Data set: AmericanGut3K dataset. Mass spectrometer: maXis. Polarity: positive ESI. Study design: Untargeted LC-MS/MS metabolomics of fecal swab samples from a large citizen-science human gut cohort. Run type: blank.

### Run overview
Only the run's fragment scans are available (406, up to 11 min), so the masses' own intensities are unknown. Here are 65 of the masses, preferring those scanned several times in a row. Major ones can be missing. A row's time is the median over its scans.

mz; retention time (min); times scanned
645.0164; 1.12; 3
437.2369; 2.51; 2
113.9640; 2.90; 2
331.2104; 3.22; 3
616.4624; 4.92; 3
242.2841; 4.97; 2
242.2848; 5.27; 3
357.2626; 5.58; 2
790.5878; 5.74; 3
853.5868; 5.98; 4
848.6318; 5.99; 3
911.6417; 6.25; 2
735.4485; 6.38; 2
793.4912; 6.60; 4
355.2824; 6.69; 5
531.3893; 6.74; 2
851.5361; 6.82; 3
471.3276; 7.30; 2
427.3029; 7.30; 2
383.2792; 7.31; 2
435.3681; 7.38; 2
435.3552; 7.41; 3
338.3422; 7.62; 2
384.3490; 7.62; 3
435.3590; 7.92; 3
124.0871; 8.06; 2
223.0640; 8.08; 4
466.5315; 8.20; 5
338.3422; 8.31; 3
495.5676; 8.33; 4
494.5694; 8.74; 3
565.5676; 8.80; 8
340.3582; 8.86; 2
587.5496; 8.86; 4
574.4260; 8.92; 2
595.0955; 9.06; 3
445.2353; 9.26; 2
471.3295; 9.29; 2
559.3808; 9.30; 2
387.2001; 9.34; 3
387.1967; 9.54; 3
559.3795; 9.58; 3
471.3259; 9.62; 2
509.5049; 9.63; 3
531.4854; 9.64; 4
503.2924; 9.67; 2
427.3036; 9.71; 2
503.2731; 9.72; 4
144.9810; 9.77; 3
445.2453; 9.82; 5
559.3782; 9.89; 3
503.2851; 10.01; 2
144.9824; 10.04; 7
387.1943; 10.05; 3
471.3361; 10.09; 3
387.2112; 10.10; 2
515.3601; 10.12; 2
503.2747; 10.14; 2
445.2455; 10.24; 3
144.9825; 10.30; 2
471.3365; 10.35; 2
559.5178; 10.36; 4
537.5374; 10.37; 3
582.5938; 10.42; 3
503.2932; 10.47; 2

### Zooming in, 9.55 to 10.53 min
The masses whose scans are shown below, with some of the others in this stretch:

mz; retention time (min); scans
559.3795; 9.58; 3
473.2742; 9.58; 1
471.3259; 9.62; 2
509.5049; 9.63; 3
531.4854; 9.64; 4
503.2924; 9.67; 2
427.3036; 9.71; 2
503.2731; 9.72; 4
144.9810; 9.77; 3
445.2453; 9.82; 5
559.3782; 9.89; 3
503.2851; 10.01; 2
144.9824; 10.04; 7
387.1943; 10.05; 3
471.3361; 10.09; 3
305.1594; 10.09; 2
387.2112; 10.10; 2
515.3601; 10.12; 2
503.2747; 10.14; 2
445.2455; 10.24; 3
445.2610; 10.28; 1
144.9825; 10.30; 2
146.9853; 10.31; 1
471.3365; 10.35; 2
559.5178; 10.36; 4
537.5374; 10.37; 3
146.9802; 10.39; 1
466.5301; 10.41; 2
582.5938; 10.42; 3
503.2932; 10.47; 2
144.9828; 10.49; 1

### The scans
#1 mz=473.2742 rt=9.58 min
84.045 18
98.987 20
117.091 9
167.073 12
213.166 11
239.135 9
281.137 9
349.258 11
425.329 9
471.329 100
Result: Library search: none. No formula scored well. By mass alone: 117.091 C6H13O2+, 84.045 C4H6NO+.

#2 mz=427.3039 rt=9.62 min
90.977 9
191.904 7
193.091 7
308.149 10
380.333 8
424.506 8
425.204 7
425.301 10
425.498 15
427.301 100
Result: Ion formula probably C22H44NaO6+. A better scan would help confirm this.

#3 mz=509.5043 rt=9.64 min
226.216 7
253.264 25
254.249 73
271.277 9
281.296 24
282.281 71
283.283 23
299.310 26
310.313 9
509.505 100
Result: Ion formula probably C32H65N2O2+. A better scan would help confirm this.

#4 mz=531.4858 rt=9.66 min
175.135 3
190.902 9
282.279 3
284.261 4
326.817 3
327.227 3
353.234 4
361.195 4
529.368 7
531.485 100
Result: Ion formula probably C32H64N2NaO2+. This ion alone may not settle the call.

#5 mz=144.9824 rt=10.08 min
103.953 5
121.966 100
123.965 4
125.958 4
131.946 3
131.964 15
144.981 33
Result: Reads as inorganic or metal-containing ion.

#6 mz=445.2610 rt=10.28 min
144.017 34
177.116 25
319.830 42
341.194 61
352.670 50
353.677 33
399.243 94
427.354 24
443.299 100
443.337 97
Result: Ion formula probably C27H33N4O2+. A better scan would help confirm this.

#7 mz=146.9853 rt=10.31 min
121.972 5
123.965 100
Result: Reads as inorganic or metal-containing ion.

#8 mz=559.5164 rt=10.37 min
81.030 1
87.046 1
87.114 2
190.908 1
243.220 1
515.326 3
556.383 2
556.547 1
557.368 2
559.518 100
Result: Ion formula probably C34H68N2NaO2+. This ion alone may not settle the call.

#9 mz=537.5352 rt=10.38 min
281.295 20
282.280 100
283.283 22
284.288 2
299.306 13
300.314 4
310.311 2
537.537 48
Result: [M+H]+ of C34H68N2O2; a weak lead is N-[2-(hexadecanoylamino)ethyl]hexadecanamide, CCCCCCCCCCCCCCCC(=O)NCCNC(=O)CCCCCCCCCCCCCCC or something close to it. Class: Fatty Acyls.
Fragment ions: 281.295 C18H37N2+ | 282.280 C18H36NO+ | 299.306 C18H39N2O+ | 537.537 C34H69N2O2+ (precursor)

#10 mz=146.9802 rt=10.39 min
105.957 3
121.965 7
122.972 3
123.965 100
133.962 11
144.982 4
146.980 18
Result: Reads as inorganic or metal-containing ion.

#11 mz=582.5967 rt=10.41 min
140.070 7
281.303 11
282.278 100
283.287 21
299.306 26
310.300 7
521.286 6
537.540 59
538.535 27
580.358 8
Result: [M+NH4]+ of C36H72N2O2; a weak lead is N-[2-(hexadecanoylamino)ethyl]octadecanamide, CCCCCCCCCCCCCCCCCC(=O)NCCNC(=O)CCCCCCCCCCCCCCC or something close to it. A better scan would help confirm this.
Fragment ions: 140.070 C7H10NO2+ | 282.278 C18H36NO+ | 299.306 C18H39N2O+

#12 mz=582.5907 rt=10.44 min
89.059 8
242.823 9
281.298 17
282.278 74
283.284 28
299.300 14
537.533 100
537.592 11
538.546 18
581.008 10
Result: [M+NH4]+ of C36H72N2O2; a weak lead is N-[2-(hexadecanoylamino)ethyl]octadecanamide, CCCCCCCCCCCCCCCCCC(=O)NCCNC(=O)CCCCCCCCCCCCCCC or something close to it. A better scan would help confirm this.
Fragment ions: 282.278 C18H36NO+ | 537.533 C34H69N2O2+ loss of C2H7N

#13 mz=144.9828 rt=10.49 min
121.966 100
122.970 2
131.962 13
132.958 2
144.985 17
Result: Reads as inorganic or metal-containing ion.

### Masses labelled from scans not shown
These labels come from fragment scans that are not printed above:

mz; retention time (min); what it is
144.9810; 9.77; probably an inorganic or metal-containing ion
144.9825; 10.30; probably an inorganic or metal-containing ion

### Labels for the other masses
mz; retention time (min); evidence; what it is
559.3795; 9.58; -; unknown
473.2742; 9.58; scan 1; unknown
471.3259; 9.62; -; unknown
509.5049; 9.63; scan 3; tentatively C32H65N2O2+
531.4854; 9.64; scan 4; tentatively C32H64N2NaO2+
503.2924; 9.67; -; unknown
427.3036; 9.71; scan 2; tentatively C22H44NaO6+
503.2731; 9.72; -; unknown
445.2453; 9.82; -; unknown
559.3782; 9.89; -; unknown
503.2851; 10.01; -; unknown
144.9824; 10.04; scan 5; probably an inorganic or metal-containing ion
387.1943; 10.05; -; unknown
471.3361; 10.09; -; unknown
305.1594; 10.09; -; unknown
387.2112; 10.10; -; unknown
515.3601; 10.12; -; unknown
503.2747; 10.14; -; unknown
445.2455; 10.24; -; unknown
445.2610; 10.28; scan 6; tentatively C27H33N4O2+
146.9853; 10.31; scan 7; probably an inorganic or metal-containing ion
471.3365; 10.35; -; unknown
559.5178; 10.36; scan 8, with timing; probably [M+Na]+ of the molecule that gives 537.5374 (tentatively N-[2-(hexadecanoylamino)ethyl]hexadecanamide or an isomer), usually a lab contaminant
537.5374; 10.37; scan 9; tentatively N-[2-(hexadecanoylamino)ethyl]hexadecanamide or an isomer, C34H68N2O2 [M+H]+, usually a lab contaminant
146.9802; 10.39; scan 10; probably an inorganic or metal-containing ion
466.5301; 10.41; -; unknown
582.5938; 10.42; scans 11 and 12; tentatively N-[2-(hexadecanoylamino)ethyl]octadecanamide or an isomer, C36H72N2O2 [M+NH4]+, usually a lab contaminant
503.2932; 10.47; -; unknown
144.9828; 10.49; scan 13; probably an inorganic or metal-containing ion

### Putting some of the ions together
- At 10.37 min, 2 masses probably come from one molecule, tentatively N-[2-(hexadecanoylamino)ethyl]hexadecanamide or an isomer (C34H68N2O2), usually a lab contaminant: 537.5374 [M+H]+ and 559.5178 [M+Na]+.